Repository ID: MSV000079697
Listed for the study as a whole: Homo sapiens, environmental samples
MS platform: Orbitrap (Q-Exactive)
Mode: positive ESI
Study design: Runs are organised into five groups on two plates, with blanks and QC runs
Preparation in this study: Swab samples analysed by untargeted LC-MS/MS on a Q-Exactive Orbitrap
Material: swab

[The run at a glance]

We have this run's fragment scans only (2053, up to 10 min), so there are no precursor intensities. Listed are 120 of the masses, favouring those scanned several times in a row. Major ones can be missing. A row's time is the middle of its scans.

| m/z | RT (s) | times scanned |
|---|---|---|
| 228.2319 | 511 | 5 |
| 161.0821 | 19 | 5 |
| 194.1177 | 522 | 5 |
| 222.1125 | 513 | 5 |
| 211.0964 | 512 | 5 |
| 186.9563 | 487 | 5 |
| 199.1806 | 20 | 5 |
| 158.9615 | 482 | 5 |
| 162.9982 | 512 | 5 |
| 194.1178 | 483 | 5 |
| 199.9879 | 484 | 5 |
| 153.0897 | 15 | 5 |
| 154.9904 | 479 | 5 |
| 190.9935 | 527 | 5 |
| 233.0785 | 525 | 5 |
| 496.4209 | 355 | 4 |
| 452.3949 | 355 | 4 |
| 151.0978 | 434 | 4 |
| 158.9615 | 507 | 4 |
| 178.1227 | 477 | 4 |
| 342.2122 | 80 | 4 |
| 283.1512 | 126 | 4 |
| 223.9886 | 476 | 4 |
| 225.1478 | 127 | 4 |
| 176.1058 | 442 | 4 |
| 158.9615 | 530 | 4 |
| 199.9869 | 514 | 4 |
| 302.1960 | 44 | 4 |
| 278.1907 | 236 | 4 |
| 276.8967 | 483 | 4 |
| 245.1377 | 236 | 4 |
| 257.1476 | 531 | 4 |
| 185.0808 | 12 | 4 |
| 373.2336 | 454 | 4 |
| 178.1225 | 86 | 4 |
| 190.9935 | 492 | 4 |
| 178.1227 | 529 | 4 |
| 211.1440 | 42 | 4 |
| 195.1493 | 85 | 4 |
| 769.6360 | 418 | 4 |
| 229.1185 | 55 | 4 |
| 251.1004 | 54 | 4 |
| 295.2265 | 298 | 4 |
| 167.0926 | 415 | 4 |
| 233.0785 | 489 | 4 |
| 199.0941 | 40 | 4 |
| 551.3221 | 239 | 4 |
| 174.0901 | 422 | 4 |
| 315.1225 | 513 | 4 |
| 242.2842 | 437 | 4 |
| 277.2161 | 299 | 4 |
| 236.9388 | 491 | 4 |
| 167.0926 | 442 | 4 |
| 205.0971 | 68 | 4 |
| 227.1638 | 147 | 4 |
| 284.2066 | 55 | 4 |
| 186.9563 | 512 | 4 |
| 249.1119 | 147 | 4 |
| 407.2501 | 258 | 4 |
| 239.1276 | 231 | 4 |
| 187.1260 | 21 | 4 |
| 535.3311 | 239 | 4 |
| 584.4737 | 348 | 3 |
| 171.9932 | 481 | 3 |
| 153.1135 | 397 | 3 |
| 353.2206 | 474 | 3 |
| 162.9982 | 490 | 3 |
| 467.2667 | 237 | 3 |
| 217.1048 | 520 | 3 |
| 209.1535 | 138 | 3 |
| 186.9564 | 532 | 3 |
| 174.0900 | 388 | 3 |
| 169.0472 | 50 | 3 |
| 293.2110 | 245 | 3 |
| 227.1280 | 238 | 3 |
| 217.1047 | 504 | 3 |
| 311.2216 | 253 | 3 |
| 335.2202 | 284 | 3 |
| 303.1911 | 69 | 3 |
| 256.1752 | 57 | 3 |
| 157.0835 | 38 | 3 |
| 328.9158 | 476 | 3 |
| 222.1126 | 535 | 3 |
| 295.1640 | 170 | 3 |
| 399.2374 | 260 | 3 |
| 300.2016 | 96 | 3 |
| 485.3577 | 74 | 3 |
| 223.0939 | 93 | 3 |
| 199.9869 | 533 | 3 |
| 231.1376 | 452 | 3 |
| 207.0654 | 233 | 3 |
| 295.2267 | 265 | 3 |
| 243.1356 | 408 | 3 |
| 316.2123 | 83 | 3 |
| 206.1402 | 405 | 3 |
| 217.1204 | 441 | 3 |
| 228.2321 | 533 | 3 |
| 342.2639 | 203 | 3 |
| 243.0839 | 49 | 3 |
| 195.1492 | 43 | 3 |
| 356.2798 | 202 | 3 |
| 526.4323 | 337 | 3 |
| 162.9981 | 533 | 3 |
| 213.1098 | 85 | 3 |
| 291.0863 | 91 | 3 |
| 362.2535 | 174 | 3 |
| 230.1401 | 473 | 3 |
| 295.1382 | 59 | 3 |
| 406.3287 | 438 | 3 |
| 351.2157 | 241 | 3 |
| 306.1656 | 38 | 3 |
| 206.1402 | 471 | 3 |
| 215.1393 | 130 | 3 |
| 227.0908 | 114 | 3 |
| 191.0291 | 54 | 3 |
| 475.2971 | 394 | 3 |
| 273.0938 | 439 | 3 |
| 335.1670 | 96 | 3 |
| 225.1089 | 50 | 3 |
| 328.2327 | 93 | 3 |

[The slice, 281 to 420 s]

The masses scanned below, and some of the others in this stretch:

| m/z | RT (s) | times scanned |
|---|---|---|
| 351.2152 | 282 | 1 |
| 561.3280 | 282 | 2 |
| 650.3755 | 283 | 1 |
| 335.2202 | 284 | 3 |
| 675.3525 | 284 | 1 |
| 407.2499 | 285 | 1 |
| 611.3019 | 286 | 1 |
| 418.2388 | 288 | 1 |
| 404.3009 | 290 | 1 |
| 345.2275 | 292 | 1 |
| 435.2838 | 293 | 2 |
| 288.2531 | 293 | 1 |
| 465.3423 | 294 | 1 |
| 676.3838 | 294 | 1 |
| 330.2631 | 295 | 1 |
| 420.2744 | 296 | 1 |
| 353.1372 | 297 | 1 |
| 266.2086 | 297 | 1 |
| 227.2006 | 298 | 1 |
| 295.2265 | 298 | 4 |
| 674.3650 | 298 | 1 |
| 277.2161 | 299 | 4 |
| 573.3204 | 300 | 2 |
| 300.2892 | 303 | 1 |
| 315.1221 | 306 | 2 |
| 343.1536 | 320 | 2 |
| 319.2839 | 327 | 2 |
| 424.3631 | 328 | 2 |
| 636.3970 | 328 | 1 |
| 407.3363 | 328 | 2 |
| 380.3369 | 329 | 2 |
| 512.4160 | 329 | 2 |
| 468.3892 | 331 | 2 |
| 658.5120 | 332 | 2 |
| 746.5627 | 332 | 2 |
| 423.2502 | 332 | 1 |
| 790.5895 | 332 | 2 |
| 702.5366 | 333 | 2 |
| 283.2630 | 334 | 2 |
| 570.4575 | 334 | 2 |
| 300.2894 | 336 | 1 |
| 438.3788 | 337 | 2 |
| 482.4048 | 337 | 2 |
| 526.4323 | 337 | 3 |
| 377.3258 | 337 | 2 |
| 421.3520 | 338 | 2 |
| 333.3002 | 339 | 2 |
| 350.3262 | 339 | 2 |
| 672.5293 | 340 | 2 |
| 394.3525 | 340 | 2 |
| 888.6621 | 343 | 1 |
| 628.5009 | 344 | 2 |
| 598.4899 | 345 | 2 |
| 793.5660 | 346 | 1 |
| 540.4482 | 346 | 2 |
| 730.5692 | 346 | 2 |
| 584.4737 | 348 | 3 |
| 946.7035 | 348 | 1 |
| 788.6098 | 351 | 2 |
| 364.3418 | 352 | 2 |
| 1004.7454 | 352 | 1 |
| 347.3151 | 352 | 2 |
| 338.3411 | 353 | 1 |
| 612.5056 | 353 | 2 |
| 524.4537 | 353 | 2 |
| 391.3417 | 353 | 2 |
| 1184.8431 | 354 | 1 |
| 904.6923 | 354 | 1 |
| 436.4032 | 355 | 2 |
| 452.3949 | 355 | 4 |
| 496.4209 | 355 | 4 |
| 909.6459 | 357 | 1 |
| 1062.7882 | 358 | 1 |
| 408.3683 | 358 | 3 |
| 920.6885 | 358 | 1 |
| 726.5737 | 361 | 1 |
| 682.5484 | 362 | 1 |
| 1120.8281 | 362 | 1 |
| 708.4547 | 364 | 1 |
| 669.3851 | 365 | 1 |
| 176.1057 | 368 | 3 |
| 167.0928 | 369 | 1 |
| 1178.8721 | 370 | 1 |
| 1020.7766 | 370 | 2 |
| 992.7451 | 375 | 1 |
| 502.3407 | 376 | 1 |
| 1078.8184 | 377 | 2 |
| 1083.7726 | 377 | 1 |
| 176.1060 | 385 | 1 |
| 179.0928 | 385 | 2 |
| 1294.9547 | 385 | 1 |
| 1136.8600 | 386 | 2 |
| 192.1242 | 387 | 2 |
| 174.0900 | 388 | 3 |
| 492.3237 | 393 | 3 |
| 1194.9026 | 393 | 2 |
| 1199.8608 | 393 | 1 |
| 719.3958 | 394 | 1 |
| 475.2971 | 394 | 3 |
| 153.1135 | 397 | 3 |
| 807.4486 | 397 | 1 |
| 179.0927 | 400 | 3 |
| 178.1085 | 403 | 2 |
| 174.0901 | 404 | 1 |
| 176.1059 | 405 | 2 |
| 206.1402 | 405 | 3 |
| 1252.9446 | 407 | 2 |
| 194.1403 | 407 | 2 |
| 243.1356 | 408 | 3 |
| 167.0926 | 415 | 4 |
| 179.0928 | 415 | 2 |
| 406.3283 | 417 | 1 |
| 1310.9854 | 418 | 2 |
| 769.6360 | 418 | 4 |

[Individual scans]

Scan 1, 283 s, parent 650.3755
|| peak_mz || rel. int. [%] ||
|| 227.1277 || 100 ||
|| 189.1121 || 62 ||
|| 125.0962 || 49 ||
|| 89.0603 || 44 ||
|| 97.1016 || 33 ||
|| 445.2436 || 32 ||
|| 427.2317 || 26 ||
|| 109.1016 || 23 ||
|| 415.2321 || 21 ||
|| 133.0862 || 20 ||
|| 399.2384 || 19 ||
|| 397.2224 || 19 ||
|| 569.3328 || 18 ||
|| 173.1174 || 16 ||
Ion formula probably C31H56NO13+.
Fragment ions: 569.3328 C30H49O10+ | 445.2436 C22H37O9+ | 415.2321 C21H35O8+ | 399.2384 C21H35O7+ | 397.2224 C21H33O7+ | 227.1277 C12H19O4+ | 189.1121 C9H17O4+ | 173.1174 C9H17O3+ | 133.0862 C6H13O3+ | 125.0962 C8H13O+ | 109.1016 C8H13+ | 97.1016 C7H13+ | 89.0603 C4H9O2+

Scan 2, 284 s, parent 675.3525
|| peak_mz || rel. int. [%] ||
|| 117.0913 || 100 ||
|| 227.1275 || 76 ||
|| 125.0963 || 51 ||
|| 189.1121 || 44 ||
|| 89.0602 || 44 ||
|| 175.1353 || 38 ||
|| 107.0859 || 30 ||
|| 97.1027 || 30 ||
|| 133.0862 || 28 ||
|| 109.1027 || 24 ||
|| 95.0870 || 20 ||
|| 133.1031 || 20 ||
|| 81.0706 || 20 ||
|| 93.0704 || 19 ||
Fragments with one fitting formula: 133.0862 C6H13O3+, 125.0963 C8H13O+, 117.0913 C6H13O2+, 107.0859 C8H11+, 93.0704 C7H9+, 89.0602 C4H9O2+, 81.0706 C6H9+.

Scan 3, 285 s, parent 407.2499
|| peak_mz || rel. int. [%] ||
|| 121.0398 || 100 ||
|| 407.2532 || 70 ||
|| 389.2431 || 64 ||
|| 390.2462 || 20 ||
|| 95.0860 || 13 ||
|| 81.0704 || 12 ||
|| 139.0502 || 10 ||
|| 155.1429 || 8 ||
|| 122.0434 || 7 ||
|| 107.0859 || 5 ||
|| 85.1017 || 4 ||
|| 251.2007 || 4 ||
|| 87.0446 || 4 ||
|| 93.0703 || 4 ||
Fragments with one fitting formula: 139.0502 C6H7N2O2+, 95.0860 C7H11+, 81.0704 C6H9+.

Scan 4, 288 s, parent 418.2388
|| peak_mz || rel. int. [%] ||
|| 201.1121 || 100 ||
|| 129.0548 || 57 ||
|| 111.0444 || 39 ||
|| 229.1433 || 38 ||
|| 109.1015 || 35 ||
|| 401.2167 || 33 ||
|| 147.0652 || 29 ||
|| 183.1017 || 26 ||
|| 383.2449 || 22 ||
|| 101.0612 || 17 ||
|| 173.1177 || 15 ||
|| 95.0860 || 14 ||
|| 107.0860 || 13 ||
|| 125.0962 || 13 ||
Fragments with one fitting formula: 173.1177 C9H17O3+, 129.0548 C6H9O3+, 125.0962 C8H13O+, 111.0444 C6H7O2+, 109.1015 C8H13+, 107.0860 C8H11+, 95.0860 C7H11+. Candidate ion formulas, none certain: C24H33FNO4+ 0.08.

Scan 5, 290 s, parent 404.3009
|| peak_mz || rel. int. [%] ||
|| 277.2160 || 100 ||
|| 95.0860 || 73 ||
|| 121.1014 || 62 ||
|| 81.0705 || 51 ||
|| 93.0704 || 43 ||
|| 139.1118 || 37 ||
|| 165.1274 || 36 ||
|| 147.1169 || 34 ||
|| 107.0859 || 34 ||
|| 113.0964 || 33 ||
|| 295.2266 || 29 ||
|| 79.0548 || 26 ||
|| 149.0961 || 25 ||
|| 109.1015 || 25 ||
A weak lead: MG 18:2;O2, C21H38O6, [M+NH4]+.
Fragment ions: 295.2266 C18H31O3+ | 277.2160 C18H29O2+ | 165.1274 C11H17O+ | 149.0961 C10H13O+ | 147.1169 C11H15+ | 139.1118 C9H15O+ | 121.1014 C9H13+ | 113.0964 C7H13O+ | 109.1015 C8H13+ | 107.0859 C8H11+ | 95.0860 C7H11+ | 93.0704 C7H9+ | 81.0705 C6H9+ | 79.0548 C6H7+

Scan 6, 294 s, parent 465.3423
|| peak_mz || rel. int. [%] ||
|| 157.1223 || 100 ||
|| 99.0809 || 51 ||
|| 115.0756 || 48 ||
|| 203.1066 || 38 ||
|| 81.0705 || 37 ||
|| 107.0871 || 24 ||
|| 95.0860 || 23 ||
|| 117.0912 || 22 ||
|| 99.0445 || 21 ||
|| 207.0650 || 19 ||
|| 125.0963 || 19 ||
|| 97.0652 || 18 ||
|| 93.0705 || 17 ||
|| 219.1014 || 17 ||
Ion formula probably C24H49O8+.
Fragment ions: 219.1014 C13H15O3+ | 203.1066 C13H15O2+ | 157.1223 C9H17O2+ | 125.0963 C8H13O+ | 117.0912 C6H13O2+ | 115.0756 C6H11O2+ | 99.0809 C6H11O+ | 99.0445 C5H7O2+ | 97.0652 C6H9O+ | 95.0860 C7H11+ | 93.0705 C7H9+ | 81.0705 C6H9+

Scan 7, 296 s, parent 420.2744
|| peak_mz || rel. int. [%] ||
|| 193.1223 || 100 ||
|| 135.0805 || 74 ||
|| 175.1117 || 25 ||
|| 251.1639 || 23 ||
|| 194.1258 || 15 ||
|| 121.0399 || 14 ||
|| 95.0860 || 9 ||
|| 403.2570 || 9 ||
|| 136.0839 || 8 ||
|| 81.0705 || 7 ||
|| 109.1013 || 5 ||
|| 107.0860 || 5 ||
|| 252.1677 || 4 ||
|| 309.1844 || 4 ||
[M+NH4]+ of C24H34O5; a weak lead is CC(O)COc1ccc(C(C)(C)c2ccc(OCC(C)OCC(C)O)cc2)cc1 or something close to it.
Fragment ions: 309.1844 C21H25O2+ | 251.1639 C15H23O3+ | 193.1223 C12H17O2+ | 175.1117 C12H15O+ | 135.0805 C9H11O+ | 109.1013 C8H13+ | 107.0860 C8H11+ | 95.0860 C7H11+ | 81.0705 C6H9+
Structure candidates for C24H34O5 [M+NH4]+, most likely first: 0.39 CC(O)COc1ccc(C(C)(C)c2ccc(OCC(C)OCC(C)O)cc2)cc1 | 0.61 none of these

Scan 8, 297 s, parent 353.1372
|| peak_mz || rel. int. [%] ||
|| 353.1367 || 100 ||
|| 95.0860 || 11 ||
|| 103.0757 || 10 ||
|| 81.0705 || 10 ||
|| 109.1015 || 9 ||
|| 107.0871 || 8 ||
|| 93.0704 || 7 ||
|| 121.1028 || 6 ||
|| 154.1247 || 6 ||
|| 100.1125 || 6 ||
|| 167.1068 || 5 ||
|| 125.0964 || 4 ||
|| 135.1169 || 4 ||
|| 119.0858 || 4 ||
Ion formula probably C19H22NaO5+.
Fragment ions: 353.1367 precursor | 167.1068 C10H15O2+ | 135.1169 C10H15+ | 125.0964 C8H13O+ | 119.0858 C9H11+ | 109.1015 C8H13+ | 103.0757 C5H11O2+ | 95.0860 C7H11+ | 93.0704 C7H9+ | 81.0705 C6H9+

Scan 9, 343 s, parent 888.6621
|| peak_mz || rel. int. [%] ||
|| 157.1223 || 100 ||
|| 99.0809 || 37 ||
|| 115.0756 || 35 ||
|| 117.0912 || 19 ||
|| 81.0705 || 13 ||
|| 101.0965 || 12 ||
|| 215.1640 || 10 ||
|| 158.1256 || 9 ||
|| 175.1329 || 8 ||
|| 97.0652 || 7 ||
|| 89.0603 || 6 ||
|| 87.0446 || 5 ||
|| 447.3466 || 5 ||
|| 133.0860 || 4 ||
Fragments with one fitting formula: 157.1223 C9H17O2+, 117.0912 C6H13O2+, 115.0756 C6H11O2+, 101.0965 C6H13O+, 99.0809 C6H11O+, 97.0652 C6H9O+, 89.0603 C4H9O2+, 87.0446 C4H7O2+, 81.0705 C6H9+.

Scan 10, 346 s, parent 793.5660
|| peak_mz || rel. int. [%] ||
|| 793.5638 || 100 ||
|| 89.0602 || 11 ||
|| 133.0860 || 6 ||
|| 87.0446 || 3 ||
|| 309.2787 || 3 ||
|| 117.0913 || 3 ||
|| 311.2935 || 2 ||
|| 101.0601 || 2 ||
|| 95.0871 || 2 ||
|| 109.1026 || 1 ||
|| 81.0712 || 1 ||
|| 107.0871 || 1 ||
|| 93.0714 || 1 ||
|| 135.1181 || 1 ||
C40H82NaO13+; most likely C40H82O13 as [M+Na]+. No structure assigned. Another ion of the same compound would help confirm this.
Fragment ions: 793.5638 precursor | 309.2787 C20H37O2+ | 133.0860 C6H13O3+ | 117.0913 C6H13O2+ | 101.0601 C5H9O2+ | 89.0602 C4H9O2+ | 87.0446 C4H7O2+

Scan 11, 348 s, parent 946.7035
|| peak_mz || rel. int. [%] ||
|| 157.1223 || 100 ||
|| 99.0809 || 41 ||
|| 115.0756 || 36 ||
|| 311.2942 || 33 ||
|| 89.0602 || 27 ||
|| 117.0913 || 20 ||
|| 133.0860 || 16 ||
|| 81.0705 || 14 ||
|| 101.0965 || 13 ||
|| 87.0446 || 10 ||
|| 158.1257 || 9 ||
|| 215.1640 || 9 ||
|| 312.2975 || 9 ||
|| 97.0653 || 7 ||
Ion formula probably C48H100NO16+.
Fragment ions: 311.2942 C20H39O2+ | 215.1640 C12H23O3+ | 157.1223 C9H17O2+ | 133.0860 C6H13O3+ | 117.0913 C6H13O2+ | 115.0756 C6H11O2+ | 101.0965 C6H13O+ | 99.0809 C6H11O+ | 97.0653 C6H9O+ | 89.0602 C4H9O2+ | 87.0446 C4H7O2+ | 81.0705 C6H9+
Structure candidates for C48H96O16 [M+NH4]+, most likely first: 0.10 C=CCOCC(C)OCC(C)OCC(C)OCC(C)OCC(C)OCC(C)OCC(C)OCC(C)OCC(C)OCC(C)OCC(C)OCC(C)OCC(C)OCC(C)OCC(C)O (in silico) | 0.04 C=CCOC(C)COC(C)COC(C)COC(C)COC(C)COC(C)COC(C)COC(C)COC(C)COC(C)COC(C)COC(C)COC(C)COC(C)COC(C)CO (in silico) | 0.86 none of these

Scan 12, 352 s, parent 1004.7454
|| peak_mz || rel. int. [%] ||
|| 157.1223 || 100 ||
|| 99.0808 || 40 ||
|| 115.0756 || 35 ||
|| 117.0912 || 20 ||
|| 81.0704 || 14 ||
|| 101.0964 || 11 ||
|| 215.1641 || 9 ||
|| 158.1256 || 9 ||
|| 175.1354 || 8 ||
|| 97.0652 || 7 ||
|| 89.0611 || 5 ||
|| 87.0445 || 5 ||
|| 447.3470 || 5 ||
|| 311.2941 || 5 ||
Fragments with one fitting formula: 117.0912 C6H13O2+, 115.0756 C6H11O2+, 101.0964 C6H13O+, 99.0808 C6H11O+, 97.0652 C6H9O+, 87.0445 C4H7O2+, 81.0704 C6H9+.

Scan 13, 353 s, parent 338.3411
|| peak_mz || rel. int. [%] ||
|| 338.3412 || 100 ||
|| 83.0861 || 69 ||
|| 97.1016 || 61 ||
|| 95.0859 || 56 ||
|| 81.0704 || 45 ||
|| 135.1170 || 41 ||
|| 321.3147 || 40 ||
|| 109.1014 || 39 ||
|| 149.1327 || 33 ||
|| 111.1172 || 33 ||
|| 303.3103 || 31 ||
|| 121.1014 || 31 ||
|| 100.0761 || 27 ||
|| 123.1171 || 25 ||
C22H44NO+; most likely C22H43NO as [M+H]+. No structure assigned. Likely class: Fatty Acyls.
Fragment ions: 338.3412 precursor | 321.3147 C22H41O+ | 149.1327 C11H17+ | 135.1170 C10H15+ | 123.1171 C9H15+ | 121.1014 C9H13+ | 111.1172 C8H15+ | 109.1014 C8H13+ | 100.0761 C5H10NO+ | 97.1016 C7H13+ | 95.0859 C7H11+ | 83.0861 C6H11+ | 81.0704 C6H9+

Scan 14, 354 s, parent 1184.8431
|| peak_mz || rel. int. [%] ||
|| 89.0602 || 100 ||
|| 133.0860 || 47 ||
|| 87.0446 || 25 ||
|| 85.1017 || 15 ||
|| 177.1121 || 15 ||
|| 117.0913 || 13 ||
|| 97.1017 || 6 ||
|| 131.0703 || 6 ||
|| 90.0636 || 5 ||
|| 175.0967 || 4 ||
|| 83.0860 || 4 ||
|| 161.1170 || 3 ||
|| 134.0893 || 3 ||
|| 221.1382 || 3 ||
C58H122NO22+; most likely C58H118O22 as [M+NH4]+. No structure assigned.
Fragment ions: 177.1121 C8H17O4+ | 133.0860 C6H13O3+ | 131.0703 C6H11O3+ | 117.0913 C6H13O2+ | 97.1017 C7H13+ | 89.0602 C4H9O2+ | 87.0446 C4H7O2+ | 85.1017 C6H13+
Structure candidates for C58H118O22 [M+NH4]+, most likely first: 0.21 CCCCCCCCCCCCCCCCOCCOCCOCCOCCOCCOCCOCCOCCOCCOCCOCCOCCOCCOCCOCCOCCOCCOCCOCCOCCOCCO | 0.79 none of these

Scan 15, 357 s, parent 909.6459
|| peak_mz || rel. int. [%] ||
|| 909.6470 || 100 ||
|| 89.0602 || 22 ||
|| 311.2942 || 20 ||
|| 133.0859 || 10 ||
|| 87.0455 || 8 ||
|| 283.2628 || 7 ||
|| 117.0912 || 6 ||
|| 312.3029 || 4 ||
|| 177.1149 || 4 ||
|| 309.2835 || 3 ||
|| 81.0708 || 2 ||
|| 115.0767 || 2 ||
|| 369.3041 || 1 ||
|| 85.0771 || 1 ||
C46H94NaO15+; most likely C46H94O15 as [M+Na]+. No structure assigned. Another ion of the same compound would help confirm this.
Fragment ions: 909.6470 precursor | 311.2942 C20H39O2+ | 283.2628 C18H35O2+ | 133.0859 C6H13O3+ | 117.0912 C6H13O2+ | 89.0602 C4H9O2+ | 81.0708 C6H9+

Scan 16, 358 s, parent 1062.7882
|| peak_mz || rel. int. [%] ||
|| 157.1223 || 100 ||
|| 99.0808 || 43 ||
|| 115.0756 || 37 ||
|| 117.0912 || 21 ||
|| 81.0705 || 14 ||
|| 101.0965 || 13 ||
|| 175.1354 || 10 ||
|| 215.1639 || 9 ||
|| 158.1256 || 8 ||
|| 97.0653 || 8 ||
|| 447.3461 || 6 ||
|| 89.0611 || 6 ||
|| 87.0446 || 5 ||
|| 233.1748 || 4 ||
Fragments with one fitting formula: 117.0912 C6H13O2+, 115.0756 C6H11O2+, 101.0965 C6H13O+, 99.0808 C6H11O+, 97.0653 C6H9O+, 87.0446 C4H7O2+, 81.0705 C6H9+.

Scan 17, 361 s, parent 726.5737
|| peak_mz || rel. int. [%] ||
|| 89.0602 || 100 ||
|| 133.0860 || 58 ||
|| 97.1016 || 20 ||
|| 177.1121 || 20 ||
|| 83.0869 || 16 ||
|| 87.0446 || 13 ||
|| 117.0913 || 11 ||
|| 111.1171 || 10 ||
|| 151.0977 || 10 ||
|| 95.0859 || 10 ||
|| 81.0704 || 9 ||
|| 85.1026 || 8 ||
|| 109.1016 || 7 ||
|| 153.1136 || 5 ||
[M+NH4]+ of C38H76O11; a weak lead is CCCCCCCCC=CCCCCCCCCOCCOCCOCCOCCOCCOCCOCCOCCOCCOCCO or something close to it.
Fragment ions: 151.0977 C6H15O4+ | 117.0913 C6H13O2+ | 111.1171 C8H15+ | 109.1016 C8H13+ | 97.1016 C7H13+ | 95.0859 C7H11+ | 87.0446 C4H7O2+ | 81.0704 C6H9+

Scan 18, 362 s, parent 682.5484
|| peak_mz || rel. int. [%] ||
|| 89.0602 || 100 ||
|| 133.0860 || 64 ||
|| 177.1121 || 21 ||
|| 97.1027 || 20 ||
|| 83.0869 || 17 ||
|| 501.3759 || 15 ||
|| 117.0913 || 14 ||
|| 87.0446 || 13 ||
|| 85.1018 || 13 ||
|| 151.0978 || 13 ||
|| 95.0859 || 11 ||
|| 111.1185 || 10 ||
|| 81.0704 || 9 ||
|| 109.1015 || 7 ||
[M+NH4]+ of C36H72O10; a weak lead is CCCCCCCCC=CCCCCCCCCOCCOCCOCCOCCOCCOCCOCCOCCOCCO or something close to it. Likely class: Organooxygen compounds.
Fragment ions: 151.0978 C6H15O4+ | 117.0913 C6H13O2+ | 109.1015 C8H13+ | 95.0859 C7H11+ | 87.0446 C4H7O2+ | 85.1018 C6H13+ | 81.0704 C6H9+

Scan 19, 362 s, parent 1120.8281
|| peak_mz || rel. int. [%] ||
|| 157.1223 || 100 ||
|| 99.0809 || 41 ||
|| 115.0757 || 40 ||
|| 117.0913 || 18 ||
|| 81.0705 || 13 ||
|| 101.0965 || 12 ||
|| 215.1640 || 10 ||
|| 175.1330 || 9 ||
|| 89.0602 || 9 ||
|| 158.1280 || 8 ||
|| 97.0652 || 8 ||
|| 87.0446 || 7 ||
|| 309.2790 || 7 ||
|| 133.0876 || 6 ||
Fragments with one fitting formula: 157.1223 C9H17O2+, 117.0913 C6H13O2+, 115.0757 C6H11O2+, 101.0965 C6H13O+, 99.0809 C6H11O+, 97.0652 C6H9O+, 89.0602 C4H9O2+, 87.0446 C4H7O2+, 81.0705 C6H9+.

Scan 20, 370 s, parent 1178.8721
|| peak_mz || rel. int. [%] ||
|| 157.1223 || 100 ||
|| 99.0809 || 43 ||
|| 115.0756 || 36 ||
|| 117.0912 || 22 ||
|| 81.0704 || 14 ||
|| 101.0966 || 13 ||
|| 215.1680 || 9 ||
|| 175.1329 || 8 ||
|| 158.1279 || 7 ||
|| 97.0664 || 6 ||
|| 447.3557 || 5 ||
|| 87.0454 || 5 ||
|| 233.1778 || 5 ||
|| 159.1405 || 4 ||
Fragments with one fitting formula: 157.1223 C9H17O2+, 117.0912 C6H13O2+, 115.0756 C6H11O2+, 101.0966 C6H13O+, 99.0809 C6H11O+, 81.0704 C6H9+.

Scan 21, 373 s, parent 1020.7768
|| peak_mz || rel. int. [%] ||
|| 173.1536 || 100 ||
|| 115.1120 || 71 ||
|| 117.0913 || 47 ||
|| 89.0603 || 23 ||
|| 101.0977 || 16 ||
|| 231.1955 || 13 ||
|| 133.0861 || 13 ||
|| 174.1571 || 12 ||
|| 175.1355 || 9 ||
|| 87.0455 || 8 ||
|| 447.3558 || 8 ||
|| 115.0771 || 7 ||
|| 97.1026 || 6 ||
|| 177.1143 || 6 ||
Ion formula probably C52H110NO17+.
Fragment ions: 231.1955 C13H27O3+ | 173.1536 C10H21O2+ | 133.0861 C6H13O3+ | 117.0913 C6H13O2+ | 115.1120 C7H15O+ | 89.0603 C4H9O2+
Structure candidates for C52H106O17 [M+NH4]+, most likely first: 0.31 CCCCOCC(C)OCC(C)OCC(C)OCC(C)OCC(C)OCC(C)OCC(C)OCC(C)OCC(C)OCC(C)OCC(C)OCC(C)OCC(C)OCC(C)OCC(C)OCC(C)O | 0.69 none of these

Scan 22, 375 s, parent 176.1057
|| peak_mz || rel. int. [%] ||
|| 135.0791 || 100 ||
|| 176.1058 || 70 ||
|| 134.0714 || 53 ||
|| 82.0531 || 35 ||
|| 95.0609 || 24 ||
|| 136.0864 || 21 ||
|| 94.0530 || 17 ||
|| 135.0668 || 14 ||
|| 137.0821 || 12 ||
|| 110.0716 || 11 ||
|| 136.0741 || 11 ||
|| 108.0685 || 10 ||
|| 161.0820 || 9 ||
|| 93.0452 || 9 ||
Fragments with one fitting formula: 135.0668 C6H7N4+, 134.0714 C7H8N3+, 110.0716 C5H8N3+.

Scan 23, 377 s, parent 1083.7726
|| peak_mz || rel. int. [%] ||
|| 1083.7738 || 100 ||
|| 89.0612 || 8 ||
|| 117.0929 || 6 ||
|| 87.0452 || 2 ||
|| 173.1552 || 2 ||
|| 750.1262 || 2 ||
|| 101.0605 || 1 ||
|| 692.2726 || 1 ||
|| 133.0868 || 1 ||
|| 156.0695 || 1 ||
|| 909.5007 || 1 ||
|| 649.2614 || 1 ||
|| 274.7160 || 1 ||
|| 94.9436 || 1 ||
Fragments with one fitting formula: 133.0868 C6H13O3+, 101.0605 C5H9O2+.

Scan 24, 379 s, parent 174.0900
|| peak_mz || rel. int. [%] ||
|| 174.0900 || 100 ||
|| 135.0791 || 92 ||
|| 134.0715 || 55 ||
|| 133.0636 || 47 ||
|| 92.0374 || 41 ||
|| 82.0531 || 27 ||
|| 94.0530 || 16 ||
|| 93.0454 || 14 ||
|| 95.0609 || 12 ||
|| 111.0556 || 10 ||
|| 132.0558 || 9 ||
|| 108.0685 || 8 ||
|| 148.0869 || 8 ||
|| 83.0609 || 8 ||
Fragments with one fitting formula: 134.0715 C7H8N3+, 132.0558 C7H6N3+, 95.0609 C5H7N2+.

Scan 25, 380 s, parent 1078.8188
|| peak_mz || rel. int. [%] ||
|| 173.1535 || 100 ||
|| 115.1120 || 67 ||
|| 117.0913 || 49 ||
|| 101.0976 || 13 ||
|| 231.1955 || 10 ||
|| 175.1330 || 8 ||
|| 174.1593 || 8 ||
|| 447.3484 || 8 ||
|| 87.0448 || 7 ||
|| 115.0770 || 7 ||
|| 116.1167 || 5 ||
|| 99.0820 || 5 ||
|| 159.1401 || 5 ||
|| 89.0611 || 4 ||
Fragments with one fitting formula: 117.0913 C6H13O2+, 115.1120 C7H15O+, 87.0448 C4H7O2+.

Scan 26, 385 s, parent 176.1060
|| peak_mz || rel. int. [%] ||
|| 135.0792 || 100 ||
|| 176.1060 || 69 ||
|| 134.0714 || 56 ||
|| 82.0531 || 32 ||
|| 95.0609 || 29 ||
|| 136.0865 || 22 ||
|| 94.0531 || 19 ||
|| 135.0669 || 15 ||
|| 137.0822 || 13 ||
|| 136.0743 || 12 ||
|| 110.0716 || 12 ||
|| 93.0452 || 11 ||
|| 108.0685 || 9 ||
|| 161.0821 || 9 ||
Fragments with one fitting formula: 137.0822 C6H9N4+, 135.0669 C6H7N4+, 134.0714 C7H8N3+, 110.0716 C5H8N3+.

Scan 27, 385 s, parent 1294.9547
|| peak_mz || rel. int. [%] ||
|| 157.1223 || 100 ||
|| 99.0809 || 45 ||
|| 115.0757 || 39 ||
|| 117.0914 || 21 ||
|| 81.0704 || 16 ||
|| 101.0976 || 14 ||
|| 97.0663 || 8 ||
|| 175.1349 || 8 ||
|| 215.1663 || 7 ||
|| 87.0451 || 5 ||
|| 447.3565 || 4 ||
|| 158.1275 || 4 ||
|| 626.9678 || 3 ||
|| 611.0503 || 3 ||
Fragments with one fitting formula: 157.1223 C9H17O2+, 117.0914 C6H13O2+, 115.0757 C6H11O2+, 99.0809 C6H11O+, 81.0704 C6H9+.

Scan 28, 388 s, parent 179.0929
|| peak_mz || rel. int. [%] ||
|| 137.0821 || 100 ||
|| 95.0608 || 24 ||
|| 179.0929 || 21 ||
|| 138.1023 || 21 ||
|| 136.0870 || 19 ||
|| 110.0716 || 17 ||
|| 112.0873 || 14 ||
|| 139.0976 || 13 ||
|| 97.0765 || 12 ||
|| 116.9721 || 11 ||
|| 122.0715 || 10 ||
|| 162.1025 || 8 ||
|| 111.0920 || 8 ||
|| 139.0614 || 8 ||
C8H11N4O+; most likely C8H10N4O as [M+H]+. No structure assigned.
Fragment ions: 179.0929 precursor | 139.0614 C5H7N4O+ | 137.0821 C6H9N4+ | 136.0870 C7H10N3+ | 122.0715 C6H8N3+ | 112.0873 C5H10N3+ | 111.0920 C6H11N2+ | 110.0716 C5H8N3+ | 97.0765 C5H9N2+ | 95.0608 C5H7N2+

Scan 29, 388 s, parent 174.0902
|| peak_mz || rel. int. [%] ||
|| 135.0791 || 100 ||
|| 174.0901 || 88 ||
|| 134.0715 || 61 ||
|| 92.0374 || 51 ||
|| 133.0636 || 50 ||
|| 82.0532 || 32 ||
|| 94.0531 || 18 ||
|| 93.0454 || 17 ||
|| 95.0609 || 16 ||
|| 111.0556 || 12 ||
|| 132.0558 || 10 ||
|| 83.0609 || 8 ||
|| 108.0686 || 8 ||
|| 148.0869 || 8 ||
Fragments with one fitting formula: 134.0715 C7H8N3+, 132.0558 C7H6N3+.

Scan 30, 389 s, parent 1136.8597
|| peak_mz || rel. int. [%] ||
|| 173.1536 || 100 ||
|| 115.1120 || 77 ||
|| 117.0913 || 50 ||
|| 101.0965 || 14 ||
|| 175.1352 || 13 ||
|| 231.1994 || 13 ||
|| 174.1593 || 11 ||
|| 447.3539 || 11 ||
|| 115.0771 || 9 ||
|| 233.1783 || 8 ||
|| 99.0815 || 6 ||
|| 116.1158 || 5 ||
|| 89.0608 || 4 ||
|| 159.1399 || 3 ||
Fragments with one fitting formula: 117.0913 C6H13O2+, 115.1120 C7H15O+, 101.0965 C6H13O+.

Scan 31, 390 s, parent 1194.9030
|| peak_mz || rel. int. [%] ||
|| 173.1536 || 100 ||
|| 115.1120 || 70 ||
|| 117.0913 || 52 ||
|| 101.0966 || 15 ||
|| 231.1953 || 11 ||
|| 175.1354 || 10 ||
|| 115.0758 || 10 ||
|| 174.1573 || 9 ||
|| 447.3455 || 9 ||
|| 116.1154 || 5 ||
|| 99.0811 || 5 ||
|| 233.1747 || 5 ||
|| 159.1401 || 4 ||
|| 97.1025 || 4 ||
Fragments with one fitting formula: 117.0913 C6H13O2+, 115.1120 C7H15O+, 115.0758 C6H11O2+, 101.0966 C6H13O+, 99.0811 C6H11O+.

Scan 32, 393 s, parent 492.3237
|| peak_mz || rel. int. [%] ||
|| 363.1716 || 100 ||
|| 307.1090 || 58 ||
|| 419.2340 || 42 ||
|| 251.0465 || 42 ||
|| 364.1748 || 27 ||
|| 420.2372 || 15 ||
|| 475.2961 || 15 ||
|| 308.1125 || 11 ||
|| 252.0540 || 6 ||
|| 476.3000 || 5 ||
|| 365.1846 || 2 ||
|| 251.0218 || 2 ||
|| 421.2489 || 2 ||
[M+NH4]+ of C28H43O4P; best candidate, uncertain: bis(2,4-ditert-butylphenyl) hydrogen phosphate, CC(C)(C)c1ccc(OP(=O)(O)Oc2ccc(C(C)(C)C)cc2C(C)(C)C)c(C(C)(C)C)c1.
Fragment ions: 419.2340 C24H36O4P+ | 363.1716 C20H28O4P+ | 307.1090 C16H20O4P+ | 251.0465 C12H12O4P+
Structure candidates for C28H43O4P [M+NH4]+, most likely first: 0.64 bis(2,4-ditert-butylphenyl) hydrogen phosphate, CC(C)(C)c1ccc(OP(=O)(O)Oc2ccc(C(C)(C)C)cc2C(C)(C)C)c(C(C)(C)C)c1 | 0.04 bis(2,6-ditert-butylphenyl) hydrogen phosphate, CC(C)(C)c1cccc(C(C)(C)C)c1OP(=O)(O)Oc1c(C(C)(C)C)cccc1C(C)(C)C | 0.03 bis(3,5-ditert-butylphenyl) hydrogen phosphate, CC(C)(C)c1cc(OP(=O)(O)Oc2cc(C(C)(C)C)cc(C(C)(C)C)c2)cc(C(C)(C)C)c1 | 0.29 none of these

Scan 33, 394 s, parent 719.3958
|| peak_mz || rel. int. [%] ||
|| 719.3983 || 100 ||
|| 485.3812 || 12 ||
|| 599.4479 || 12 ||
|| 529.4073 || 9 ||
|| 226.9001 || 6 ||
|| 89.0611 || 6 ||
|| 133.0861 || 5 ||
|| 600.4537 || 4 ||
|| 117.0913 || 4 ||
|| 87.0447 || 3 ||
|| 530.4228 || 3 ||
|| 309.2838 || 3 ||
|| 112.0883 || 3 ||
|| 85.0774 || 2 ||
Fragments with one fitting formula: 133.0861 C6H13O3+, 117.0913 C6H13O2+, 87.0447 C4H7O2+.

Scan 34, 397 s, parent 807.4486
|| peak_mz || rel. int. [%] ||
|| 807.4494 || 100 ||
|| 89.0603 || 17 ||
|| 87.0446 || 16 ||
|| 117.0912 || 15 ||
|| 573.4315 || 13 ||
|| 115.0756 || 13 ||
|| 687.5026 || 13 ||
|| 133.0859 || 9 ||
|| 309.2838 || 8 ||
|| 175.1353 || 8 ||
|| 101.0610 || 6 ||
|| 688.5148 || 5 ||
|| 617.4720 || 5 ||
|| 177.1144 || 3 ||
Fragments with one fitting formula: 133.0859 C6H13O3+, 117.0912 C6H13O2+, 115.0756 C6H11O2+, 89.0603 C4H9O2+, 87.0446 C4H7O2+.

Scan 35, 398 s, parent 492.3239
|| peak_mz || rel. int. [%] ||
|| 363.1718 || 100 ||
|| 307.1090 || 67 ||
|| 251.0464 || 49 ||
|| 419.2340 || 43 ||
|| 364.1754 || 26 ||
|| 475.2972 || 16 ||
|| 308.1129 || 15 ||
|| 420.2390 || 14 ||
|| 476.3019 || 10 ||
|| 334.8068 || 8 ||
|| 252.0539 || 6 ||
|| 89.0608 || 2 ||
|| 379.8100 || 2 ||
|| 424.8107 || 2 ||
[M+NH4]+ of C28H43O4P; best candidate, uncertain: bis(2,4-ditert-butylphenyl) hydrogen phosphate, CC(C)(C)c1ccc(OP(=O)(O)Oc2ccc(C(C)(C)C)cc2C(C)(C)C)c(C(C)(C)C)c1. Likely class: Organic phosphoric acids and derivatives.
Fragment ions: 475.2972 C28H44O4P+ | 419.2340 C24H36O4P+ | 363.1718 C20H28O4P+ | 307.1090 C16H20O4P+ | 251.0464 C12H12O4P+
Structure candidates for C28H43O4P [M+NH4]+, most likely first: 0.63 bis(2,4-ditert-butylphenyl) hydrogen phosphate, CC(C)(C)c1ccc(OP(=O)(O)Oc2ccc(C(C)(C)C)cc2C(C)(C)C)c(C(C)(C)C)c1 | 0.04 bis(2,6-ditert-butylphenyl) hydrogen phosphate, CC(C)(C)c1cccc(C(C)(C)C)c1OP(=O)(O)Oc1c(C(C)(C)C)cccc1C(C)(C)C | 0.03 bis(3,5-ditert-butylphenyl) hydrogen phosphate, CC(C)(C)c1cc(OP(=O)(O)Oc2cc(C(C)(C)C)cc(C(C)(C)C)c2)cc(C(C)(C)C)c1 | 0.30 none of these

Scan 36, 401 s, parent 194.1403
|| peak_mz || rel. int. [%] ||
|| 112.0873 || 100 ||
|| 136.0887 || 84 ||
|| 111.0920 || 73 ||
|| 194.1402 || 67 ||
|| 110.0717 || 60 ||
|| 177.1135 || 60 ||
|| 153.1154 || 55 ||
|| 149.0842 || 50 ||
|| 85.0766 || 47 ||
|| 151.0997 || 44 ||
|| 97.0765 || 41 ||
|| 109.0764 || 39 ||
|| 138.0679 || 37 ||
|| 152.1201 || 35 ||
The ion is C9H16N5+.

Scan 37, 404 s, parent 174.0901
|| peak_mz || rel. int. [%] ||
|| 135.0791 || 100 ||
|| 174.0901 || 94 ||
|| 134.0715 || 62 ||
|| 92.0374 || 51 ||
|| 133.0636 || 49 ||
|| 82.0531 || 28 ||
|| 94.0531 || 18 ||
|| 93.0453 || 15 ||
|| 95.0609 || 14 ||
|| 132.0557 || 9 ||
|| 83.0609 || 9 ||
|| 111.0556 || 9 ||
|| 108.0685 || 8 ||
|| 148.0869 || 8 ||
Fragments with one fitting formula: 134.0715 C7H8N3+, 132.0557 C7H6N3+.

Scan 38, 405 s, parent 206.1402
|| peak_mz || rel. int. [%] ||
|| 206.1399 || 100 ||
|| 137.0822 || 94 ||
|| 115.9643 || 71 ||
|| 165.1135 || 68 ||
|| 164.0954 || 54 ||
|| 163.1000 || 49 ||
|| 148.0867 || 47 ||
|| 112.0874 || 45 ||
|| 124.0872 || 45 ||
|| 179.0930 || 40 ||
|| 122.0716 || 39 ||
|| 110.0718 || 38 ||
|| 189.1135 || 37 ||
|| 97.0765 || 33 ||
Ion formula probably C10H16N5+.
Fragment ions: 206.1399 precursor | 189.1135 C10H13N4+ | 165.1135 C8H13N4+ | 148.0867 C8H10N3+ | 137.0822 C6H9N4+ | 124.0872 C6H10N3+ | 122.0716 C6H8N3+ | 112.0874 C5H10N3+ | 110.0718 C5H8N3+ | 97.0765 C5H9N2+

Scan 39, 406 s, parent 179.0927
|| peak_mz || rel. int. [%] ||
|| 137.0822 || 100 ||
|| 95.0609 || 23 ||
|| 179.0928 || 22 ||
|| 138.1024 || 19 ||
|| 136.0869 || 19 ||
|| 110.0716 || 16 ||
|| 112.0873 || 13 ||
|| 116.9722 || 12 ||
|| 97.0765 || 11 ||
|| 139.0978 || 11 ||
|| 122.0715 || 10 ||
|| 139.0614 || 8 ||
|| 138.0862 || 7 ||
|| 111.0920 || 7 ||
C8H11N4O+; most likely C8H10N4O as [M+H]+. No structure assigned.
Fragment ions: 179.0928 precursor | 139.0614 C5H7N4O+ | 137.0822 C6H9N4+ | 136.0869 C7H10N3+ | 122.0715 C6H8N3+ | 112.0873 C5H10N3+ | 111.0920 C6H11N2+ | 110.0716 C5H8N3+ | 97.0765 C5H9N2+ | 95.0609 C5H7N2+

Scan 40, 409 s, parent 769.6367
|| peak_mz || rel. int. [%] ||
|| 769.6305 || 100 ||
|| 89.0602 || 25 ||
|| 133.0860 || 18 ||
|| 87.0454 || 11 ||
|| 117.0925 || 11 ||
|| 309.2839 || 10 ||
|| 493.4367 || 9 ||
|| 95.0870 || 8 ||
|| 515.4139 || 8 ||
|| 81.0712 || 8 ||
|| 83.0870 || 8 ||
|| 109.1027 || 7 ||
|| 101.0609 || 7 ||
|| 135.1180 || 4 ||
Fragments with one fitting formula: 133.0860 C6H13O3+, 89.0602 C4H9O2+.

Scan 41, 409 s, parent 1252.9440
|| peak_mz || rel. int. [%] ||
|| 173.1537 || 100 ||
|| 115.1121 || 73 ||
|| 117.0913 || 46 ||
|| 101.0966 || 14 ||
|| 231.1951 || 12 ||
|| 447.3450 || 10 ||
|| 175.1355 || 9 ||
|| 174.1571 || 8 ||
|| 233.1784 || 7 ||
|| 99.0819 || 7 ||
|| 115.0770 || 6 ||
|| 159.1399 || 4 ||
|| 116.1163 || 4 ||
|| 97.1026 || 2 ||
Fragments with one fitting formula: 117.0913 C6H13O2+, 115.1121 C7H15O+, 101.0966 C6H13O+.

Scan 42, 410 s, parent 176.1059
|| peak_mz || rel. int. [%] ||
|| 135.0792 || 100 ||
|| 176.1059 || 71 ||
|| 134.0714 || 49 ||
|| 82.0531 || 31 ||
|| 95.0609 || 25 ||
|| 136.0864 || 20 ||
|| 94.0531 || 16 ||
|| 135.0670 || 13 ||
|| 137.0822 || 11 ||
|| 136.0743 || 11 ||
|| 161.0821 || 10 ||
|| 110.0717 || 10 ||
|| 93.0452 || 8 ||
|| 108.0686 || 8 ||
Fragments with one fitting formula: 137.0822 C6H9N4+, 135.0670 C6H7N4+, 134.0714 C7H8N3+, 110.0717 C5H8N3+.

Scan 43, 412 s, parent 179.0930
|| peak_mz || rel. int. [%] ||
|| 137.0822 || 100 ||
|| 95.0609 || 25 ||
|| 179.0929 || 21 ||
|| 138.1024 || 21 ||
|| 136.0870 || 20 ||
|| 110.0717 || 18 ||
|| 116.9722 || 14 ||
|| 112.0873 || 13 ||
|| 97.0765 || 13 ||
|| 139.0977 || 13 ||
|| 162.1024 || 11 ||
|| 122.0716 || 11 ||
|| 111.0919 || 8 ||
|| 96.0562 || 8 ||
C8H11N4O+; most likely C8H10N4O as [M+H]+. No structure assigned.
Fragment ions: 179.0929 precursor | 137.0822 C6H9N4+ | 136.0870 C7H10N3+ | 122.0716 C6H8N3+ | 112.0873 C5H10N3+ | 111.0919 C6H11N2+ | 110.0717 C5H8N3+ | 97.0765 C5H9N2+ | 96.0562 C4H6N3+ | 95.0609 C5H7N2+

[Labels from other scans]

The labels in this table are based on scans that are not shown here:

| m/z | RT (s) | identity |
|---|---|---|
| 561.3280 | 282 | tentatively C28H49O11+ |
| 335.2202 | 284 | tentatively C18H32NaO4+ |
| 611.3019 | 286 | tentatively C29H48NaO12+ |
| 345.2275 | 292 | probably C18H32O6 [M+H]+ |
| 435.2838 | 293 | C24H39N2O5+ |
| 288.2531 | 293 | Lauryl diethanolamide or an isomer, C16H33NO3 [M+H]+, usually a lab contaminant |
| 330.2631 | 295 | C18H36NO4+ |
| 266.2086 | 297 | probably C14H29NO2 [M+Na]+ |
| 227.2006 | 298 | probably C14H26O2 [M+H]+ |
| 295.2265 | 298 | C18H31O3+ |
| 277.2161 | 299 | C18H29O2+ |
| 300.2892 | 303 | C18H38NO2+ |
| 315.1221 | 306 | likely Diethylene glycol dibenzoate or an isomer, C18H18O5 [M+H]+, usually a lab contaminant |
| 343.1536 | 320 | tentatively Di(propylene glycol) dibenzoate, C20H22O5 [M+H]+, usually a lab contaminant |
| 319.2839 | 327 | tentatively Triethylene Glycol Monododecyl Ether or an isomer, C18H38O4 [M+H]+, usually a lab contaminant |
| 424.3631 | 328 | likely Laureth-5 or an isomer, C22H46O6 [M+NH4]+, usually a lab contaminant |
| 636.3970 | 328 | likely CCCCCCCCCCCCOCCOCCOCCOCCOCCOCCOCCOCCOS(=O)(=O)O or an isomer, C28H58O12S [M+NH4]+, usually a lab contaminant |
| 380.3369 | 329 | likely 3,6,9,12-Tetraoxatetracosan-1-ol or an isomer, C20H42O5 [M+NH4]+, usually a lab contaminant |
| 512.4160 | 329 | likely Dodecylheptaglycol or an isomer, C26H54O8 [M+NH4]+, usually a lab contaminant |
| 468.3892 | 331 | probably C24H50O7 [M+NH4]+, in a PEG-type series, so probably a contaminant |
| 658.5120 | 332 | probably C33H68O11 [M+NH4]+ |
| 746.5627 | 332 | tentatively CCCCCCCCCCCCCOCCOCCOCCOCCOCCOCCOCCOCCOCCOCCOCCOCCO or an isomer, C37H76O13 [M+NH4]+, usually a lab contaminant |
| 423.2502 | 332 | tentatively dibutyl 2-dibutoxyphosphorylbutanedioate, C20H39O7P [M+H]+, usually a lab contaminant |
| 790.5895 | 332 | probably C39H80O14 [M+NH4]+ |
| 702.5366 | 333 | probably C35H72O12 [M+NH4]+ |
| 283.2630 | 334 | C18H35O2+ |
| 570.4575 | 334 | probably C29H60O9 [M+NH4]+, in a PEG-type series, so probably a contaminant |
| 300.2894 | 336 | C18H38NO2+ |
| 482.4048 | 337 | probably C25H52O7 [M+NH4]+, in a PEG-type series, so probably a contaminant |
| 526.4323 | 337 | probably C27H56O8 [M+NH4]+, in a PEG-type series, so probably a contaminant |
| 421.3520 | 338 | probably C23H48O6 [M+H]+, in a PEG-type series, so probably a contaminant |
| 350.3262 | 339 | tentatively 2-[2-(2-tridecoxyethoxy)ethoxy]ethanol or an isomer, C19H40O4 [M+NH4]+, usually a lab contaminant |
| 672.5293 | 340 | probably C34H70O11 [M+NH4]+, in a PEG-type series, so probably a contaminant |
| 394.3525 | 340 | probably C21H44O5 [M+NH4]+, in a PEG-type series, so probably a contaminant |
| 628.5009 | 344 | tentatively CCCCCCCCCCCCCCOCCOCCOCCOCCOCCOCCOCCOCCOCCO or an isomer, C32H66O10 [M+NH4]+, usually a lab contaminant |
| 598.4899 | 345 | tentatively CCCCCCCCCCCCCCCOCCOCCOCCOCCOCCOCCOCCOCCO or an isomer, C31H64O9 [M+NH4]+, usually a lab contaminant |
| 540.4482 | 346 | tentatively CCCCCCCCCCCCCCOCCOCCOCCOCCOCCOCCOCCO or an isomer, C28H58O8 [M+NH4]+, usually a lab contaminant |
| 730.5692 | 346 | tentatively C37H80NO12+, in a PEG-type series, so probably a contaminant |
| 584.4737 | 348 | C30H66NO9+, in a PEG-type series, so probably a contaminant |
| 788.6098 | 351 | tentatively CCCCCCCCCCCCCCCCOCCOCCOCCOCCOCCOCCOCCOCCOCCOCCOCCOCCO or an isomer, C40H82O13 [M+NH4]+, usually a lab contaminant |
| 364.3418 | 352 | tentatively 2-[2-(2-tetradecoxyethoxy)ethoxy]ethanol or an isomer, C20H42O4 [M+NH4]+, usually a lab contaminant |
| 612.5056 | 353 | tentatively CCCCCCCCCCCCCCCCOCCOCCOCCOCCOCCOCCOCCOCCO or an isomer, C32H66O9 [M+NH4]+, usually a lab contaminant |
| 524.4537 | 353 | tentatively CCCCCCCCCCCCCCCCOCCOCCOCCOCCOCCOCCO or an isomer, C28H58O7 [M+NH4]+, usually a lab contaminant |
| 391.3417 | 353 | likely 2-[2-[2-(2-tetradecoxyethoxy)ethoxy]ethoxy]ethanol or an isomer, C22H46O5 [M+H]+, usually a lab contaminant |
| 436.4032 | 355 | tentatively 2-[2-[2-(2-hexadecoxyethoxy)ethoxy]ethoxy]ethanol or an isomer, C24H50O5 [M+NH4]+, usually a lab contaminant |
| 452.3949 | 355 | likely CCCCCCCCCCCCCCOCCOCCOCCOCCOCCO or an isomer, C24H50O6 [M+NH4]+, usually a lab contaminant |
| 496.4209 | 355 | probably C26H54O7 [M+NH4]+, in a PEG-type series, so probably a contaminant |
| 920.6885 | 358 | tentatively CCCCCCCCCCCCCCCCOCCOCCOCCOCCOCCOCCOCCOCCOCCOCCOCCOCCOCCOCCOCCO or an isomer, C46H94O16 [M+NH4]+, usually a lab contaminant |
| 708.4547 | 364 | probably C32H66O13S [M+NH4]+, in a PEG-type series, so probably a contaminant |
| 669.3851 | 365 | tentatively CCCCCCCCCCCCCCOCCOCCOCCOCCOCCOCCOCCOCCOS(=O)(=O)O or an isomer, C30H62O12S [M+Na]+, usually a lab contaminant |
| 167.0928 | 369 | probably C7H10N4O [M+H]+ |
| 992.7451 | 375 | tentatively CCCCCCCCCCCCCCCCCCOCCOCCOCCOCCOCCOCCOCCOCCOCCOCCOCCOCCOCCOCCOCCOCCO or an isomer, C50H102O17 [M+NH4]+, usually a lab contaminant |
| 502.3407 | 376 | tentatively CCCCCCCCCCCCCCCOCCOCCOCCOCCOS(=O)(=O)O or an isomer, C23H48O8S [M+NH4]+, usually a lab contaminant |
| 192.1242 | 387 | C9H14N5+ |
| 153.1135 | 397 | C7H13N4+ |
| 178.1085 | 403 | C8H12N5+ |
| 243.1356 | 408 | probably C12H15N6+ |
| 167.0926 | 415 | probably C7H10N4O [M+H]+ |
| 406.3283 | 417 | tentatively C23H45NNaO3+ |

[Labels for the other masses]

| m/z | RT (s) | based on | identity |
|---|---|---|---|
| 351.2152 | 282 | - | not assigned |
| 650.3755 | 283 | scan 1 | tentatively C31H56NO13+ |
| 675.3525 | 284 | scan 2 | not assigned |
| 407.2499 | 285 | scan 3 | not assigned |
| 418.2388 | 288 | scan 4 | not assigned |
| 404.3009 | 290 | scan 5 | tentatively MG 18:2;O2, C21H38O6 [M+NH4]+ |
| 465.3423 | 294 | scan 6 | tentatively C24H49O8+ |
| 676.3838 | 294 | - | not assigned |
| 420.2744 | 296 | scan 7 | tentatively CC(O)COc1ccc(C(C)(C)c2ccc(OCC(C)OCC(C)O)cc2)cc1 or an isomer, C24H34O5 [M+NH4]+, usually a lab contaminant |
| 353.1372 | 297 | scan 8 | tentatively C19H22NaO5+ |
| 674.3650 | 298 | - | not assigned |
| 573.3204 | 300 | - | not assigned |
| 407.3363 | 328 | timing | probably [M+H]+ of the molecule that gives 424.3631 (likely Laureth-5 or an isomer), usually a lab contaminant |
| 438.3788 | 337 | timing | probably [M+NH4]+ of the molecule that gives 421.3520 (C23H48O6), in a PEG-type series, so probably a contaminant |
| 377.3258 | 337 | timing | probably [M+H]+ of the molecule that gives 394.3525 (C21H44O5), in a PEG-type series, so probably a contaminant |
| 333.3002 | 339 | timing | probably [M+H]+ of the molecule that gives 350.3262 (tentatively 2-[2-(2-tridecoxyethoxy)ethoxy]ethanol or an isomer), usually a lab contaminant |
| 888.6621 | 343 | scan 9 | not assigned |
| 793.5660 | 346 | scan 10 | probably C40H82O13 [M+Na]+ |
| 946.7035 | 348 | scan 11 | tentatively C48H100NO16+ |
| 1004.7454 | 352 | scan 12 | not assigned |
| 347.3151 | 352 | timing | probably [M+H]+ of the molecule that gives 364.3418 (tentatively 2-[2-(2-tetradecoxyethoxy)ethoxy]ethanol or an isomer), usually a lab contaminant |
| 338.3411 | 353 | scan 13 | probably C22H43NO [M+H]+ |
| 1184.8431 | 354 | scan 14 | probably C58H118O22 [M+NH4]+ |
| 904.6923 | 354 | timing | probably [M+NH4]+ of the molecule that gives 909.6459 (C46H94O15) |
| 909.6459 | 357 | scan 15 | probably C46H94O15 [M+Na]+ |
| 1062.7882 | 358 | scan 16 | not assigned |
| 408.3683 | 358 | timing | probably [M+NH4]+ of the molecule that gives 391.3417 (C22H46O5), usually a lab contaminant |
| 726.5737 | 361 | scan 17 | tentatively CCCCCCCCC=CCCCCCCCCOCCOCCOCCOCCOCCOCCOCCOCCOCCOCCO or an isomer, C38H76O11 [M+NH4]+, usually a lab contaminant |
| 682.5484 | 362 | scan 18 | tentatively CCCCCCCCC=CCCCCCCCCOCCOCCOCCOCCOCCOCCOCCOCCOCCO or an isomer, C36H72O10 [M+NH4]+, usually a lab contaminant |
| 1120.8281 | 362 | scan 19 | not assigned |
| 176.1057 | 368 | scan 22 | not assigned |
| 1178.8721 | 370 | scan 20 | not assigned |
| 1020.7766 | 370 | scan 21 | tentatively C52H110NO17+ |
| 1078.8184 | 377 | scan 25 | not assigned |
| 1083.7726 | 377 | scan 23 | not assigned |
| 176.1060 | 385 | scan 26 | not assigned |
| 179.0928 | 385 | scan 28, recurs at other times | probably C8H10N4O [M+H]+ (perhaps background, or a peak's tail) |
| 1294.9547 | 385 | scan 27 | not assigned |
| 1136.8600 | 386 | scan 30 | not assigned |
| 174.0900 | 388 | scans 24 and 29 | not assigned |
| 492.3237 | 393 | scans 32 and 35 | tentatively bis(2,4-ditert-butylphenyl) hydrogen phosphate, C28H43O4P [M+NH4]+, usually a lab contaminant |
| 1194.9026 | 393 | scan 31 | not assigned |
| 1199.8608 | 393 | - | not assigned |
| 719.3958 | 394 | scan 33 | not assigned |
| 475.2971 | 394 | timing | probably [M+H]+ of the molecule that gives 492.3237 (C28H43O4P), usually a lab contaminant |
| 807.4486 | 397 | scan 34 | not assigned |
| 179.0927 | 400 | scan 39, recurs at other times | probably C8H10N4O [M+H]+ (perhaps background, or a peak's tail) |
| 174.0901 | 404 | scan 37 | not assigned |
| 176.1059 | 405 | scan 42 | not assigned |
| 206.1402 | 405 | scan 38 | tentatively C10H16N5+ |
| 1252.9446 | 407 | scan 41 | not assigned |
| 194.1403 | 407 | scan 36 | probably C9H16N5+ |
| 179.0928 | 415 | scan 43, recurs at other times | probably C8H10N4O [M+H]+ (perhaps background, or a peak's tail) |
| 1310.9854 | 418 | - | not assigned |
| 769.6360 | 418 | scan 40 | not assigned |

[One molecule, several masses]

- At 328 s, 2 masses probably come from one molecule, likely Laureth-5 or an isomer (C22H46O6), usually a lab contaminant: 424.3631 [M+NH4]+ and 407.3363 [M+H]+.
- At 338 s, 2 masses probably come from one molecule, C23H48O6, in a PEG-type series, so probably a contaminant: 421.3520 [M+H]+ and 438.3788 [M+NH4]+.
- At 339 s, 2 masses probably come from one molecule, tentatively 2-[2-(2-tridecoxyethoxy)ethoxy]ethanol or an isomer (C19H40O4), usually a lab contaminant: 350.3262 [M+NH4]+ and 333.3002 [M+H]+.
- At 340 s, 2 masses probably come from one molecule, C21H44O5, in a PEG-type series, so probably a contaminant: 394.3525 [M+NH4]+ and 377.3258 [M+H]+.
- At 352 s, 2 masses probably come from one molecule, tentatively 2-[2-(2-tetradecoxyethoxy)ethoxy]ethanol or an isomer (C20H42O4), usually a lab contaminant: 364.3418 [M+NH4]+ and 347.3151 [M+H]+.
- At 353 s, 2 masses probably come from one molecule, likely 2-[2-[2-(2-tetradecoxyethoxy)ethoxy]ethoxy]ethanol or an isomer (C22H46O5), usually a lab contaminant: 391.3417 [M+H]+ and 408.3683 [M+NH4]+.
- At 357 s, 2 masses probably come from one molecule, C46H94O15: 909.6459 [M+Na]+ and 904.6923 [M+NH4]+.
- At 393 s, 2 masses probably come from one molecule, tentatively bis(2,4-ditert-butylphenyl) hydrogen phosphate (C28H43O4P), usually a lab contaminant: 492.3237 [M+NH4]+ and 475.2971 [M+H]+.